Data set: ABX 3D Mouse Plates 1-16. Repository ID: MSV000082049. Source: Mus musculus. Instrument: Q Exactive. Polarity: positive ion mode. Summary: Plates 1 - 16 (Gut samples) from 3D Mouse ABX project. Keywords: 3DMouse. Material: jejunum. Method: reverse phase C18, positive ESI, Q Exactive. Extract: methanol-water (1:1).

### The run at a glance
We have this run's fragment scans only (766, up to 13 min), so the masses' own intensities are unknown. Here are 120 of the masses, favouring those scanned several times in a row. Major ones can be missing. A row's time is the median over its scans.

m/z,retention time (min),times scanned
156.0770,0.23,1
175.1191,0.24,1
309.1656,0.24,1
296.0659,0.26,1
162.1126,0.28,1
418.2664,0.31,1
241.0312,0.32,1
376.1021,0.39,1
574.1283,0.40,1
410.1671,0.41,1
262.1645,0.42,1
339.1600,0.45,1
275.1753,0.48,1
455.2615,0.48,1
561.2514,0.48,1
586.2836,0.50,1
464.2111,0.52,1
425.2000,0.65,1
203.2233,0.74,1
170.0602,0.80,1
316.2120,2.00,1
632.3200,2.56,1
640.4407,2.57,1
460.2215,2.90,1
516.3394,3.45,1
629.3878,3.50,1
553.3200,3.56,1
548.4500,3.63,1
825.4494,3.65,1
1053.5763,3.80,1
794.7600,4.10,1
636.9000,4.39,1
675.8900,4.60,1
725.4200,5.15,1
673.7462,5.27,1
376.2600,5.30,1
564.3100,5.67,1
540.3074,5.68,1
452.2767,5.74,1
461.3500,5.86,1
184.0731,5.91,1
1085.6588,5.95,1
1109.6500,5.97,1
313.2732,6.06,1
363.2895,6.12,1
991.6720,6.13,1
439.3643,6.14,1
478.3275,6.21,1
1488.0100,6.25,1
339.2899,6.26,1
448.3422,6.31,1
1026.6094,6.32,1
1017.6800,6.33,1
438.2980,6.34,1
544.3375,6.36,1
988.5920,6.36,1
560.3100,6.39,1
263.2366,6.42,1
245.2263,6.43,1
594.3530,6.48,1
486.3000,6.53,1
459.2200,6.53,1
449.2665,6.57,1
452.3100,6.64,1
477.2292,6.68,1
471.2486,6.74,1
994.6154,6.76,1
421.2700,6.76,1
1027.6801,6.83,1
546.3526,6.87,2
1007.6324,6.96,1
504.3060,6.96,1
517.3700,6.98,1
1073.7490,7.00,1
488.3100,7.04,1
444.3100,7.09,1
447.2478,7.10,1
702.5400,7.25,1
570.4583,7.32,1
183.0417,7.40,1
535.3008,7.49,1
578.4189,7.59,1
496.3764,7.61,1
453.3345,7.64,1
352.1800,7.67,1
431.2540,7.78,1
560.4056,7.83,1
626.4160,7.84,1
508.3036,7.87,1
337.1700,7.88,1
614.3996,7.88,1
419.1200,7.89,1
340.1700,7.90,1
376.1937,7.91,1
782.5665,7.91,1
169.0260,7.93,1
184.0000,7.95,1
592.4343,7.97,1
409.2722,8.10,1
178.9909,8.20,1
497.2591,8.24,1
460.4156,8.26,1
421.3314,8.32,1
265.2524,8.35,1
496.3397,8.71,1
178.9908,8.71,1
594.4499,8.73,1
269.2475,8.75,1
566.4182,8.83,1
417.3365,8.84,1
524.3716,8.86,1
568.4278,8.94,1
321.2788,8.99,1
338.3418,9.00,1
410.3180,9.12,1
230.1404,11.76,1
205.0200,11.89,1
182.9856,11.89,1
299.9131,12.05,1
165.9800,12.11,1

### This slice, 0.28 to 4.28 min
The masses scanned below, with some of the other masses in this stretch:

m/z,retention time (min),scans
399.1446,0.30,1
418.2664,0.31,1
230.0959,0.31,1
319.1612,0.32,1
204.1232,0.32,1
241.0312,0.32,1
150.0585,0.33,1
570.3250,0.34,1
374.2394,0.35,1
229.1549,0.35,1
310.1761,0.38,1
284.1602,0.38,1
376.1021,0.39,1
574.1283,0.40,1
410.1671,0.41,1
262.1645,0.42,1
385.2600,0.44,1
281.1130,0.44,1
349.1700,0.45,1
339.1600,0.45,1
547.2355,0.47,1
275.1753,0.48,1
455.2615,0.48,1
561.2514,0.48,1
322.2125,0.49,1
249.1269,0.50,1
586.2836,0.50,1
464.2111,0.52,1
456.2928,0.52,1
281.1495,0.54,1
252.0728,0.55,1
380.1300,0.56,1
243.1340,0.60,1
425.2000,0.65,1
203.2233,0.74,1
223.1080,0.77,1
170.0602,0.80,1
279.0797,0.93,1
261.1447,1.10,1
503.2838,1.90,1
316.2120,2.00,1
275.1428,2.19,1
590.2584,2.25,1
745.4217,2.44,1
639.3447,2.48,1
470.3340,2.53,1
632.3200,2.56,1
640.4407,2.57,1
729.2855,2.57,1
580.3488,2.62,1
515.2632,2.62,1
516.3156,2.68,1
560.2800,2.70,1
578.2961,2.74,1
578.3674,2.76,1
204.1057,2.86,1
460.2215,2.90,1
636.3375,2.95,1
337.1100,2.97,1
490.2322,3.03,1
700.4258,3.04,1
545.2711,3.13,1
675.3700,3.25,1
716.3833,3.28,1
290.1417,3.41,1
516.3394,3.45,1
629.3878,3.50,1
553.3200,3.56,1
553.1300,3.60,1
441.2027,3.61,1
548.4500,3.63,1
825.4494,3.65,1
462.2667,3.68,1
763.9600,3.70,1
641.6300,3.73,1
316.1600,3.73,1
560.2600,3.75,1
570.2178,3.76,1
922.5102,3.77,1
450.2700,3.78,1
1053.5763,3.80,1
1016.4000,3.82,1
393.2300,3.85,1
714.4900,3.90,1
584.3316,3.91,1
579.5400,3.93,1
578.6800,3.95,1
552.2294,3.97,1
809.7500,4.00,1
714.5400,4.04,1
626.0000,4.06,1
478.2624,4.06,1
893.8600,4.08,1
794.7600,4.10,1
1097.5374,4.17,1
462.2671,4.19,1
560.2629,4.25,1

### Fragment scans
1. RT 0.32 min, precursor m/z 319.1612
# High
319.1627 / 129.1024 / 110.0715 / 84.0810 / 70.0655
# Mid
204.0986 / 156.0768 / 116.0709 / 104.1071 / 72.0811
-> Likely formula C12H22N4O6 ([M+H]+, ion C12H23N4O6+). Likely class: Carboxylic acids and derivatives.
Ranked candidates for C12H22N4O6 [M+H]+: N=C(NCCCC(N)C(=O)O)NC(CCCC(=O)O)C(=O)O, p=0.07 | Imidazolone A, NC(CCCN=C1NC(=O)C(CC(O)C(O)CO)N1)C(=O)O, p=0.04 | other, p=0.89
Peak formulas, by exact mass: 70.0655: C4H8N+ | 72.0811: C4H10N+ | 84.0810: C5H10N+ | 104.1071: C5H14NO+ | 110.0715: C5H8N3+ | 116.0709: C5H10NO2+ | 129.1024: C6H13N2O+ | 156.0768: C6H10N3O2+ | 204.0986: C7H14N3O4+ | 319.1627: C12H23N4O6+ (precursor)

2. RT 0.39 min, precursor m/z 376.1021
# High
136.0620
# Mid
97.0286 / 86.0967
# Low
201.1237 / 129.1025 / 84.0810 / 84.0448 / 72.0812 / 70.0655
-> Likely formula C12H18N5O7P ([M+H]+, ion C12H19N5O7P+).
Ranked candidates for C12H18N5O7P [M+H]+: CCOP(=O)(O)OC1C(O)C(CO)OC1n1cnc2c(N)ncnc21 (in silico), p=0.14 | CCOP(=O)(O)OC1C(CO)OC(n2cnc3c(N)ncnc32)C1O (in silico), p=0.07 | other, p=0.79
Peak formulas, by exact mass: 70.0655: C4H8N+ | 72.0812: C4H10N+ | 84.0810: C5H10N+ | 86.0967: C5H12N+ | 97.0286: C5H5O2+ | 129.1025: C6H13N2O+ | 136.0620: C5H6N5+

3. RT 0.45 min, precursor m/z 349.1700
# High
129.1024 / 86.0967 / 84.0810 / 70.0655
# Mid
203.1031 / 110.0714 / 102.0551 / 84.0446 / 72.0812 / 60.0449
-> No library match. Formula: undetermined. By mass alone: 129.1024 C6H13N2O+, 110.0714 C5H8N3+, 102.0551 C4H8NO2+, 86.0967 C5H12N+, 84.0810 C5H10N+, 84.0446 C4H6NO+, 72.0812 C4H10N+, 70.0655 C4H8N+, 60.0449 C2H6NO+.

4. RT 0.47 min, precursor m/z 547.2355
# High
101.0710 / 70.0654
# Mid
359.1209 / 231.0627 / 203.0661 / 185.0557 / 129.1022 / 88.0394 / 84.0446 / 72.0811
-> Likely formula C21H34N6O11 ([M+H]+, ion C21H35N6O11+).
Ranked candidates for C21H34N6O11 [M+H]+: CC(NC(=O)C(CCC(N)=O)NC(=O)C(CC(=O)O)NC(=O)C(N)CC(=O)O)C(=O)NC(C(=O)O)C(C)C (in silico), p=0.17 | other, p=0.83
Peak formulas, by exact mass: 70.0654: C4H8N+ | 72.0811: C4H10N+ | 84.0446: C4H6NO+ | 88.0394: C3H6NO2+ | 101.0710: C4H9N2O+ | 129.1022: C6H13N2O+ | 185.0557: C7H9N2O4+ | 203.0661: C7H11N2O5+ | 231.0627: C9H7N6O2+ | 359.1209: C13H19N4O8+

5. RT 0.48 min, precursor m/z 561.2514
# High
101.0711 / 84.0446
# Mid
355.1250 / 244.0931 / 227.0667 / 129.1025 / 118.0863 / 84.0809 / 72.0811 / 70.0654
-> Likely formula C22H36N6O11 ([M+H]+, ion C22H37N6O11+). Likely class: Carboxylic acids and derivatives.
Ranked candidates for C22H36N6O11 [M+H]+: CC(NC(=O)C(CCC(N)=O)NC(=O)C(CC(=O)O)NC(=O)C(N)CCC(=O)O)C(=O)NC(C(=O)O)C(C)C (in silico), p=0.19 | other, p=0.81
Peak formulas, by exact mass: 70.0654: C4H8N+ | 72.0811: C4H10N+ | 84.0446: C4H6NO+ | 84.0809: C5H10N+ | 101.0711: C4H9N2O+ | 118.0863: C5H12NO2+ | 129.1025: C6H13N2O+ | 227.0667: C9H11N2O5+ | 244.0931: C9H14N3O5+

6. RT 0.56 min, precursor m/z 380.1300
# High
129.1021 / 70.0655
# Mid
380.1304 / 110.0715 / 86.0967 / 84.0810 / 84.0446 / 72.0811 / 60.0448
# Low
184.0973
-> Precursor ion composition C13H22N3O10+; no structure assigned.
Peak formulas, by exact mass: 60.0448: C2H6NO+ | 70.0655: C4H8N+ | 72.0811: C4H10N+ | 84.0446: C4H6NO+ | 84.0810: C5H10N+ | 86.0967: C5H12N+ | 110.0715: C5H8N3+ | 129.1021: C6H13N2O+ | 184.0973: C9H14NO3+ | 380.1304: C13H22N3O10+ (precursor)

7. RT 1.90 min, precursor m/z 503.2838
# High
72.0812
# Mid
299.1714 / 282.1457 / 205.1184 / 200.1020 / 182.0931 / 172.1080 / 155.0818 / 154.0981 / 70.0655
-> Likely formula C21H38N6O8 ([M+H]+, ion C21H39N6O8+).
Ranked candidates for C21H38N6O8 [M+H]+: CC(NC(=O)C(N)CCC(N)=O)C(=O)NC(C(=O)NC(CO)C(=O)NC(C(=O)O)C(C)C)C(C)C (in silico), p=0.22 | other, p=0.78
Peak formulas, by exact mass: 70.0655: C4H8N+ | 72.0812: C4H10N+ | 154.0981: C7H12N3O+ | 155.0818: C7H11N2O2+ | 172.1080: C7H14N3O2+ | 182.0931: C8H12N3O2+ | 200.1020: C6H12N6O2+• | 205.1184: C8H17N2O4+ | 282.1457: C13H20N3O4+

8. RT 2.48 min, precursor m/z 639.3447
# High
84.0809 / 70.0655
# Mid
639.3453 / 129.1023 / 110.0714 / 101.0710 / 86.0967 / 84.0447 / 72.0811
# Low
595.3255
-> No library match. Formula: undetermined. By mass alone: 129.1023 C6H13N2O+, 110.0714 C5H8N3+, 101.0710 C4H9N2O+, 86.0967 C5H12N+, 84.0809 C5H10N+, 84.0447 C4H6NO+, 72.0811 C4H10N+, 70.0655 C4H8N+.

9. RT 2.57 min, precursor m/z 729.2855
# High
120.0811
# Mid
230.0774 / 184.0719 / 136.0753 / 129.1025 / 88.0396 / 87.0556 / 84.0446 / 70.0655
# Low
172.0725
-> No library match. Formula: undetermined. By mass alone: 129.1025 C6H13N2O+, 120.0811 C8H10N+, 88.0396 C3H6NO2+, 87.0556 C3H7N2O+, 84.0446 C4H6NO+, 70.0655 C4H8N+.

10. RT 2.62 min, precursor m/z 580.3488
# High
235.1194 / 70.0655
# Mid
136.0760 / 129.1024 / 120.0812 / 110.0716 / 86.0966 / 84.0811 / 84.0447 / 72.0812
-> Ion formula probably C32H46N5O5+. Another ion of the same compound would help confirm this.
Peak formulas, by exact mass: 70.0655: C4H8N+ | 72.0812: C4H10N+ | 84.0447: C4H6NO+ | 84.0811: C5H10N+ | 86.0966: C5H12N+ | 110.0716: C5H8N3+ | 120.0812: C8H10N+ | 129.1024: C6H13N2O+ | 136.0760: C8H10NO+ | 235.1194: C11H15N4O2+

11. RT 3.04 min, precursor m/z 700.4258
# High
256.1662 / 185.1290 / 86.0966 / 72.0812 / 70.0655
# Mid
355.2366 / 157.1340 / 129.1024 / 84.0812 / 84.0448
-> Likely formula C32H57N7O10 ([M+H]+, ion C32H58N7O10+).
Peak formulas, by exact mass: 70.0655: C4H8N+ | 72.0812: C4H10N+ | 84.0448: C4H6NO+ | 84.0812: C5H10N+ | 86.0966: C5H12N+ | 129.1024: C6H13N2O+ | 157.1340: C8H17N2O+ | 185.1290: C9H17N2O2+ | 256.1662: C12H22N3O3+

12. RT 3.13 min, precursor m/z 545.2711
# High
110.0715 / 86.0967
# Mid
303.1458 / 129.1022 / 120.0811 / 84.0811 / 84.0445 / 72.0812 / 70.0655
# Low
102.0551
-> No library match. Formula: undetermined. By mass alone: 129.1022 C6H13N2O+, 120.0811 C8H10N+, 110.0715 C5H8N3+, 102.0551 C4H8NO2+, 86.0967 C5H12N+, 84.0811 C5H10N+, 84.0445 C4H6NO+, 72.0812 C4H10N+, 70.0655 C4H8N+.

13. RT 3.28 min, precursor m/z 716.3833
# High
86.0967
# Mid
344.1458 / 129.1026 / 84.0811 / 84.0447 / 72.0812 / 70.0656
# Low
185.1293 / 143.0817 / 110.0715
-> Likely formula C31H53N7O12 ([M+H]+, ion C31H54N7O12+). Likely class: Carboxylic acids and derivatives.
Peak formulas, by exact mass: 70.0656: C4H8N+ | 72.0812: C4H10N+ | 84.0447: C4H6NO+ | 84.0811: C5H10N+ | 86.0967: C5H12N+ | 110.0715: C5H8N3+ | 129.1026: C6H13N2O+ | 143.0817: C6H11N2O2+ | 185.1293: C9H17N2O2+

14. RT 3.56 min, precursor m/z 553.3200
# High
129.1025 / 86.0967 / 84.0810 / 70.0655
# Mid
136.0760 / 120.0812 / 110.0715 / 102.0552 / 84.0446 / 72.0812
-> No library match. Ranked ion formulas (unconfirmed): C22H45N6O10+, score 0.09. By mass alone: 136.0760 C8H10NO+, 129.1025 C6H13N2O+, 120.0812 C8H10N+, 110.0715 C5H8N3+, 102.0552 C4H8NO2+, 86.0967 C5H12N+, 84.0810 C5H10N+, 84.0446 C4H6NO+, 72.0812 C4H10N+, 70.0655 C4H8N+.

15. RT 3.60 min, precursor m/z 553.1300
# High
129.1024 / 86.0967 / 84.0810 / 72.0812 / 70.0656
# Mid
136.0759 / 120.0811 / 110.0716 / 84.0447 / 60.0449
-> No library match. Ranked ion formulas (unconfirmed): C23H25N2O14+, score 0.40. By mass alone: 136.0759 C8H10NO+, 129.1024 C6H13N2O+, 120.0811 C8H10N+, 110.0716 C5H8N3+, 86.0967 C5H12N+, 84.0810 C5H10N+, 84.0447 C4H6NO+, 72.0812 C4H10N+, 70.0656 C4H8N+, 60.0449 C2H6NO+.

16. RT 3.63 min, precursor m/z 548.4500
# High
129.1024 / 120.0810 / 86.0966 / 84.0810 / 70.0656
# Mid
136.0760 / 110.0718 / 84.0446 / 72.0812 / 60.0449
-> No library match. Ranked ion formulas (unconfirmed): C34H62NO2S+, score 0.39. By mass alone: 136.0760 C8H10NO+, 129.1024 C6H13N2O+, 120.0810 C8H10N+, 110.0718 C5H8N3+, 86.0966 C5H12N+, 84.0810 C5H10N+, 84.0446 C4H6NO+, 72.0812 C4H10N+, 70.0656 C4H8N+, 60.0449 C2H6NO+.

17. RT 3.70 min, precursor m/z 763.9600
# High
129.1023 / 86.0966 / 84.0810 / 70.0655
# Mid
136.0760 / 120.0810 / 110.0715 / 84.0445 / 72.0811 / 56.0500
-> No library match. Formula: undetermined. By mass alone: 136.0760 C8H10NO+, 129.1023 C6H13N2O+, 120.0810 C8H10N+, 110.0715 C5H8N3+, 86.0966 C5H12N+, 84.0810 C5H10N+, 84.0445 C4H6NO+, 72.0811 C4H10N+, 70.0655 C4H8N+, 56.0500 C3H6N+.

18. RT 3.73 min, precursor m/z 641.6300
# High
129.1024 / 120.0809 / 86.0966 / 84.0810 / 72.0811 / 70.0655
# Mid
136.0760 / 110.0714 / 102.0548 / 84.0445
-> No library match. Formula: undetermined. By mass alone: 136.0760 C8H10NO+, 129.1024 C6H13N2O+, 120.0809 C8H10N+, 110.0714 C5H8N3+, 102.0548 C4H8NO2+, 86.0966 C5H12N+, 84.0810 C5H10N+, 84.0445 C4H6NO+, 72.0811 C4H10N+, 70.0655 C4H8N+.

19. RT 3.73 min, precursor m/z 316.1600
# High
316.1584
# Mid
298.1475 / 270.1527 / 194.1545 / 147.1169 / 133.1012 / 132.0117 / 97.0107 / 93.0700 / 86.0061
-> Ion formula probably C15H26NO4S+.
Peak formulas, by exact mass: 86.0061: C3H4NS+ | 93.0700: C7H9+ | 97.0107: C5H5S+ | 132.0117: C4H6NO2S+ | 133.1012: C10H13+ | 147.1169: C11H15+ | 194.1545: C12H20NO+ | 270.1527: C14H24NO2S+ loss of CH2O2 | 298.1475: C15H24NO3S+ loss of H2O | 316.1584: C15H26NO4S+ (precursor)

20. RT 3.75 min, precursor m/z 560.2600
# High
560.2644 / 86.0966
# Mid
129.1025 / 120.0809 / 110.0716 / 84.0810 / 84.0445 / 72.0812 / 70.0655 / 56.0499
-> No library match. Ranked ion formulas (unconfirmed): C28H38N3O9+, score 0.25. By mass alone: 129.1025 C6H13N2O+, 120.0809 C8H10N+, 110.0716 C5H8N3+, 86.0966 C5H12N+, 84.0810 C5H10N+, 84.0445 C4H6NO+, 72.0812 C4H10N+, 70.0655 C4H8N+, 56.0499 C3H6N+.

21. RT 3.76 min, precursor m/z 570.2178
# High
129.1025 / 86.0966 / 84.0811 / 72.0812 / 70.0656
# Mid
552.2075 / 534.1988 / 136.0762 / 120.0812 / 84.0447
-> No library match. Formula: undetermined. Neutral losses: H2O to 552.2075, 2 H2O to 534.1988. By mass alone: 136.0762 C8H10NO+, 129.1025 C6H13N2O+, 120.0812 C8H10N+, 86.0966 C5H12N+, 84.0811 C5H10N+, 84.0447 C4H6NO+, 72.0812 C4H10N+, 70.0656 C4H8N+.

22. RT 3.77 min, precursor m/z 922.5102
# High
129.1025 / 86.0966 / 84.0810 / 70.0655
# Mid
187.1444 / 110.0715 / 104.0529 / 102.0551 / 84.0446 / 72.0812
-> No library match. Formula: undetermined. By mass alone: 129.1025 C6H13N2O+, 110.0715 C5H8N3+, 102.0551 C4H8NO2+, 86.0966 C5H12N+, 84.0810 C5H10N+, 84.0446 C4H6NO+, 72.0812 C4H10N+, 70.0655 C4H8N+.

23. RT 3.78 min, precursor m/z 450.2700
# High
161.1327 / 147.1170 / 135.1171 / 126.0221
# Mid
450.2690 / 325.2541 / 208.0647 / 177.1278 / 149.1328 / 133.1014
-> [M+H-2H2O]+ of C25H43NO6S; a weak lead is CC(CC(=O)NCCS(=O)(=O)O)C1CCC2C3C(O)CC4CC(O)CCC4(C)C3CCC12C or something close to it.
Peak formulas, by exact mass: 126.0221: C2H8NO3S+ | 133.1014: C10H13+ | 135.1171: C10H15+ | 147.1170: C11H15+ | 149.1328: C11H17+ | 161.1327: C12H17+ | 177.1278: C12H17O+ | 208.0647: C7H14NO4S+ | 325.2541: C23H33O+ | 450.2690: C25H40NO4S+ (precursor)

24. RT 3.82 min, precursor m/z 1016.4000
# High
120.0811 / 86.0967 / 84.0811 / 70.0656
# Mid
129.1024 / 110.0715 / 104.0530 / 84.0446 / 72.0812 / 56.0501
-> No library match. Formula: undetermined. By mass alone: 129.1024 C6H13N2O+, 120.0811 C8H10N+, 110.0715 C5H8N3+, 86.0967 C5H12N+, 84.0811 C5H10N+, 84.0446 C4H6NO+, 72.0812 C4H10N+, 70.0656 C4H8N+, 56.0501 C3H6N+.

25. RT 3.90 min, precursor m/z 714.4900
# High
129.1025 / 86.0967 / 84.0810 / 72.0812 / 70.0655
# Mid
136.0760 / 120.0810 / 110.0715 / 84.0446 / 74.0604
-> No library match. Ranked ion formulas (unconfirmed): C37H68N3O10+, score 0.71. If C37H68N3O10+: assigned product ions: 136.0760 C8H10NO+, 129.1025 C6H13N2O+, 120.0810 C8H10N+, 110.0715 C5H8N3+, 86.0967 C5H12N+, 84.0810 C5H10N+, 84.0446 C4H6NO+, 74.0604 C3H8NO+, 72.0812 C4H10N+, 70.0655 C4H8N+.

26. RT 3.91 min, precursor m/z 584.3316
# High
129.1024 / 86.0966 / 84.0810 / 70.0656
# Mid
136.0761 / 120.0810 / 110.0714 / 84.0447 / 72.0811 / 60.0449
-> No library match. Formula: undetermined. By mass alone: 136.0761 C8H10NO+, 129.1024 C6H13N2O+, 120.0810 C8H10N+, 110.0714 C5H8N3+, 86.0966 C5H12N+, 84.0810 C5H10N+, 84.0447 C4H6NO+, 72.0811 C4H10N+, 70.0656 C4H8N+, 60.0449 C2H6NO+.

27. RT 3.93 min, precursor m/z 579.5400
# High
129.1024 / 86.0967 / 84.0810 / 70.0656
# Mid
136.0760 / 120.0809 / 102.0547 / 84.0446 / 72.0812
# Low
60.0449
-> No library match. Formula: undetermined. By mass alone: 136.0760 C8H10NO+, 129.1024 C6H13N2O+, 120.0809 C8H10N+, 102.0547 C4H8NO2+, 86.0967 C5H12N+, 84.0810 C5H10N+, 84.0446 C4H6NO+, 72.0812 C4H10N+, 70.0656 C4H8N+, 60.0449 C2H6NO+.

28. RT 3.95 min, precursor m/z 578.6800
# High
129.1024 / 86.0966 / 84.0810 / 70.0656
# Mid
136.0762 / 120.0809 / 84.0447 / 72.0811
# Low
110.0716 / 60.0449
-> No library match. Formula: undetermined. By mass alone: 136.0762 C8H10NO+, 129.1024 C6H13N2O+, 120.0809 C8H10N+, 110.0716 C5H8N3+, 86.0966 C5H12N+, 84.0810 C5H10N+, 84.0447 C4H6NO+, 72.0811 C4H10N+, 70.0656 C4H8N+, 60.0449 C2H6NO+.

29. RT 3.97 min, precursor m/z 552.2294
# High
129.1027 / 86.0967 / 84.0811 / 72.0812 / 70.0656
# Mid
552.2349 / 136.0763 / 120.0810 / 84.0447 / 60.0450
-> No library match. Formula: undetermined. By mass alone: 136.0763 C8H10NO+, 129.1027 C6H13N2O+, 120.0810 C8H10N+, 86.0967 C5H12N+, 84.0811 C5H10N+, 84.0447 C4H6NO+, 72.0812 C4H10N+, 70.0656 C4H8N+, 60.0450 C2H6NO+.

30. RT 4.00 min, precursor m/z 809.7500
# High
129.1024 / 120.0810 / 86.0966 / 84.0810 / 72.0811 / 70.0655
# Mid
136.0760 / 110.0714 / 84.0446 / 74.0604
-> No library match. Formula: undetermined. By mass alone: 136.0760 C8H10NO+, 129.1024 C6H13N2O+, 120.0810 C8H10N+, 110.0714 C5H8N3+, 86.0966 C5H12N+, 84.0810 C5H10N+, 84.0446 C4H6NO+, 74.0604 C3H8NO+, 72.0811 C4H10N+, 70.0655 C4H8N+.

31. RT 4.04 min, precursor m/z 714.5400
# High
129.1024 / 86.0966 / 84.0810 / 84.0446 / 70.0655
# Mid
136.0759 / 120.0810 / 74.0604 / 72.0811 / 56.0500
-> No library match. Formula: undetermined. By mass alone: 136.0759 C8H10NO+, 129.1024 C6H13N2O+, 120.0810 C8H10N+, 86.0966 C5H12N+, 84.0810 C5H10N+, 84.0446 C4H6NO+, 74.0604 C3H8NO+, 72.0811 C4H10N+, 70.0655 C4H8N+, 56.0500 C3H6N+.

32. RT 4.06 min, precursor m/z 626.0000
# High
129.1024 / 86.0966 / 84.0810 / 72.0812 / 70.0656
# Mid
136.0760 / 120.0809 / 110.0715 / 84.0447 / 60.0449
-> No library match. Formula: undetermined. By mass alone: 136.0760 C8H10NO+, 129.1024 C6H13N2O+, 120.0809 C8H10N+, 110.0715 C5H8N3+, 86.0966 C5H12N+, 84.0810 C5H10N+, 84.0447 C4H6NO+, 72.0812 C4H10N+, 70.0656 C4H8N+, 60.0449 C2H6NO+.

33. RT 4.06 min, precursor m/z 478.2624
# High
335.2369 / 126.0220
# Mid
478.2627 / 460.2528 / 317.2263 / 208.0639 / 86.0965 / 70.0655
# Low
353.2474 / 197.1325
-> Ion formula C26H40NO5S+; adduct and structure open.
Ranked candidates for C26H43NO7S [M+H-2H2O]+: 7-oxo-taurodeoxycholate, CC(CCC(=O)NCCS(=O)(=O)O)C1CCC2C3C(=O)CC4CC(O)CCC4(C)C3CC(O)C12C, p=0.12 | other, p=0.88
Peak formulas, by exact mass: 70.0655: C4H8N+ | 86.0965: C5H12N+ | 126.0220: C2H8NO3S+ | 197.1325: C15H17+ | 208.0639: C7H14NO4S+ | 317.2263: C24H29+ | 335.2369: C24H31O+ | 353.2474: C24H33O2+ | 460.2528: C26H38NO4S+ loss of H2O | 478.2627: C26H40NO5S+ (precursor)

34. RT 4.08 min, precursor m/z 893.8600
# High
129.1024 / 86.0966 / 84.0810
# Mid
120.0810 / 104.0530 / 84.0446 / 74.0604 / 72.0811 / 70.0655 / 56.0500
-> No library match. Formula: undetermined. By mass alone: 129.1024 C6H13N2O+, 120.0810 C8H10N+, 86.0966 C5H12N+, 84.0810 C5H10N+, 84.0446 C4H6NO+, 74.0604 C3H8NO+, 72.0811 C4H10N+, 70.0655 C4H8N+, 56.0500 C3H6N+.

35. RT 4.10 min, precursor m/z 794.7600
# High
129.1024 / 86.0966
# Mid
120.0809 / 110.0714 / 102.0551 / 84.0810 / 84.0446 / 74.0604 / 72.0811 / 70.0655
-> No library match. Formula: undetermined. By mass alone: 129.1024 C6H13N2O+, 120.0809 C8H10N+, 110.0714 C5H8N3+, 102.0551 C4H8NO2+, 86.0966 C5H12N+, 84.0810 C5H10N+, 84.0446 C4H6NO+, 74.0604 C3H8NO+, 72.0811 C4H10N+, 70.0655 C4H8N+.

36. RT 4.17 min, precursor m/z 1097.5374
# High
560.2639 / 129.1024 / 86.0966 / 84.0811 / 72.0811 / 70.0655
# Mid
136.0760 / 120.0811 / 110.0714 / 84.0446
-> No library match. Formula: undetermined. By mass alone: 136.0760 C8H10NO+, 129.1024 C6H13N2O+, 120.0811 C8H10N+, 110.0714 C5H8N3+, 86.0966 C5H12N+, 84.0811 C5H10N+, 84.0446 C4H6NO+, 72.0811 C4H10N+, 70.0655 C4H8N+.

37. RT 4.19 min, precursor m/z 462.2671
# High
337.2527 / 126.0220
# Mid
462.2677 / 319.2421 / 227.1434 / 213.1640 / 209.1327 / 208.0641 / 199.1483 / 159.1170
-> Ion formula probably C26H40NO4S+.
Peak formulas, by exact mass: 126.0220: C2H8NO3S+ | 159.1170: C12H15+ | 199.1483: C15H19+ | 208.0641: C7H14NO4S+ | 209.1327: C16H17+ | 213.1640: C16H21+ | 227.1434: C16H19O+ | 319.2421: C24H31+ | 337.2527: C24H33O+ | 462.2677: C26H40NO4S+ (precursor)

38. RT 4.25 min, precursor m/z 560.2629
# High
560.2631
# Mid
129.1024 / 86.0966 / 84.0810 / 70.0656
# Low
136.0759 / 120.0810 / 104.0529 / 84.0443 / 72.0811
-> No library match. Formula: undetermined. By mass alone: 136.0759 C8H10NO+, 129.1024 C6H13N2O+, 120.0810 C8H10N+, 86.0966 C5H12N+, 84.0810 C5H10N+, 84.0443 C4H6NO+, 72.0811 C4H10N+, 70.0656 C4H8N+.

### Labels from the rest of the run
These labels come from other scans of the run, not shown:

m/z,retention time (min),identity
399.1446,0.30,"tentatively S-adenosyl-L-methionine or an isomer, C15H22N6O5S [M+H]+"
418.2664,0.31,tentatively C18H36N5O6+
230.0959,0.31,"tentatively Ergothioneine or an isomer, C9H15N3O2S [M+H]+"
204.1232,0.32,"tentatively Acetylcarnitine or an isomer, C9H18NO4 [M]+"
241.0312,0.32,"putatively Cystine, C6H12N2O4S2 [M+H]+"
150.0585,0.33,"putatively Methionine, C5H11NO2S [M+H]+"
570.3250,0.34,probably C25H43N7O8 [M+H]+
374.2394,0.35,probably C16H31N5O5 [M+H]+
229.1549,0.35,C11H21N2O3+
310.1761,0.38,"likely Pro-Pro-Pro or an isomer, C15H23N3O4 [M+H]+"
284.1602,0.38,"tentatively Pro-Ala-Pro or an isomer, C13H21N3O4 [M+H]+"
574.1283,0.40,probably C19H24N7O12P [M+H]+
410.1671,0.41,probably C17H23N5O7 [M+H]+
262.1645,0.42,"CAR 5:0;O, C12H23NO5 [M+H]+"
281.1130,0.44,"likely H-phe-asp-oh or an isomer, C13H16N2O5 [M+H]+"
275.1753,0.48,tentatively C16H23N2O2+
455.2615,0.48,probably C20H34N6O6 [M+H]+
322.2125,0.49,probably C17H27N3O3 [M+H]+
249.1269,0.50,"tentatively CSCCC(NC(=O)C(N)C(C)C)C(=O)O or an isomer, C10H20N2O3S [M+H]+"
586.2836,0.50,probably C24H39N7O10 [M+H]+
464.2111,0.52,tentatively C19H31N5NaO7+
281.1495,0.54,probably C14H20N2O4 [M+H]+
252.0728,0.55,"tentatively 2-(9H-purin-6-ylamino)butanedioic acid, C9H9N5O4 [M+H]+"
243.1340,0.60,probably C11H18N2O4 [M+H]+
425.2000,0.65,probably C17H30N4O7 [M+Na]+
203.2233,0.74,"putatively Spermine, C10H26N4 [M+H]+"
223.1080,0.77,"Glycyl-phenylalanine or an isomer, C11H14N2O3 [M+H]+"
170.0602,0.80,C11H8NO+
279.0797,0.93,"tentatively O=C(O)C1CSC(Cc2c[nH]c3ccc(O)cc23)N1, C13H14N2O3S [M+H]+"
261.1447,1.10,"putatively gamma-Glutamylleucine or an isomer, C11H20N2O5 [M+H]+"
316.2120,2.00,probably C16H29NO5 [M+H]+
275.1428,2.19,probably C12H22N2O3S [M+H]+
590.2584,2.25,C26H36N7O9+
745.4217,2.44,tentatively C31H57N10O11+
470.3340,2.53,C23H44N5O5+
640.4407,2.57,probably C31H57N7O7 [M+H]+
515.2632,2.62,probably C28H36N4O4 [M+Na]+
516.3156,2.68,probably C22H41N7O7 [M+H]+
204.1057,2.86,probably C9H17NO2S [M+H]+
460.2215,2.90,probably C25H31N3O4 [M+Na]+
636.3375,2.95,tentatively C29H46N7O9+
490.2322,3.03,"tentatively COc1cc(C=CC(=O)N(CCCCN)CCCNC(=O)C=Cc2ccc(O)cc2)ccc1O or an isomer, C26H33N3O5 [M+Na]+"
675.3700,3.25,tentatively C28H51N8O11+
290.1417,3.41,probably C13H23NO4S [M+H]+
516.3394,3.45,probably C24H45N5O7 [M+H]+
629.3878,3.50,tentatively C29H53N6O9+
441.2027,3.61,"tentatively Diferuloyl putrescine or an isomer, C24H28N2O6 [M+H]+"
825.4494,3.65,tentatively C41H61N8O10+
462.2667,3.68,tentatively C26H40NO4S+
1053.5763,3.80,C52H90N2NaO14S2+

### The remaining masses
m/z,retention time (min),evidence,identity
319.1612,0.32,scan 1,probably C12H22N4O6 [M+H]+
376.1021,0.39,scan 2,probably C12H18N5O7P [M+H]+
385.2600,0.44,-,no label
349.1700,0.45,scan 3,no label
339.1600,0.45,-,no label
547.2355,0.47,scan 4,probably C21H34N6O11 [M+H]+
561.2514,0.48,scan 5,probably C22H36N6O11 [M+H]+
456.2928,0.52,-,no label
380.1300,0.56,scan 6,C13H22N3O10+
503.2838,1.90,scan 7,probably C21H38N6O8 [M+H]+
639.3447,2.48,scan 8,no label
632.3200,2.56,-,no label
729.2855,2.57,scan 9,no label
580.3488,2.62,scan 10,tentatively C32H46N5O5+
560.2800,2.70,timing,probably [M+2Na-H]+ of the molecule that gives 516.3156 (C22H41N7O7)
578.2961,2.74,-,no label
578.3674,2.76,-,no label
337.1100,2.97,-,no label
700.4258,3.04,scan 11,probably C32H57N7O10 [M+H]+
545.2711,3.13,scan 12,no label
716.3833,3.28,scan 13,probably C31H53N7O12 [M+H]+
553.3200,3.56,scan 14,no label
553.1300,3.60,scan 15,no label
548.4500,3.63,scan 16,no label
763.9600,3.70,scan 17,no label
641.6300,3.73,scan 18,no label
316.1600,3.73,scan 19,tentatively C15H26NO4S+
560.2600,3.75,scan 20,no label
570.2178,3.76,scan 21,no label
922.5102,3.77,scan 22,no label
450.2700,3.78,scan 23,"tentatively CC(CC(=O)NCCS(=O)(=O)O)C1CCC2C3C(O)CC4CC(O)CCC4(C)C3CCC12C or an isomer, C25H43NO6S [M+H-2H2O]+"
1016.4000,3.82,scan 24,no label
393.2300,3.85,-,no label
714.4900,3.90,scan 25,no label
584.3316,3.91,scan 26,no label
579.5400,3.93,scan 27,no label
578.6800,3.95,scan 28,no label
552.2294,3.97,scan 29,no label
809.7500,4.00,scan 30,no label
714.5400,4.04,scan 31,no label
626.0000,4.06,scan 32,no label
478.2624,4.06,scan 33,C26H40NO5S+
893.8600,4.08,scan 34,no label
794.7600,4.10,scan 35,no label
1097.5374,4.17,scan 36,no label
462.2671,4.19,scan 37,tentatively C26H40NO4S+
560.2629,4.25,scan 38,no label

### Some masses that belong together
- At 2.68 min, 2 masses probably come from one molecule, C22H41N7O7: 516.3156 [M+H]+ and 560.2800 [M+2Na-H]+.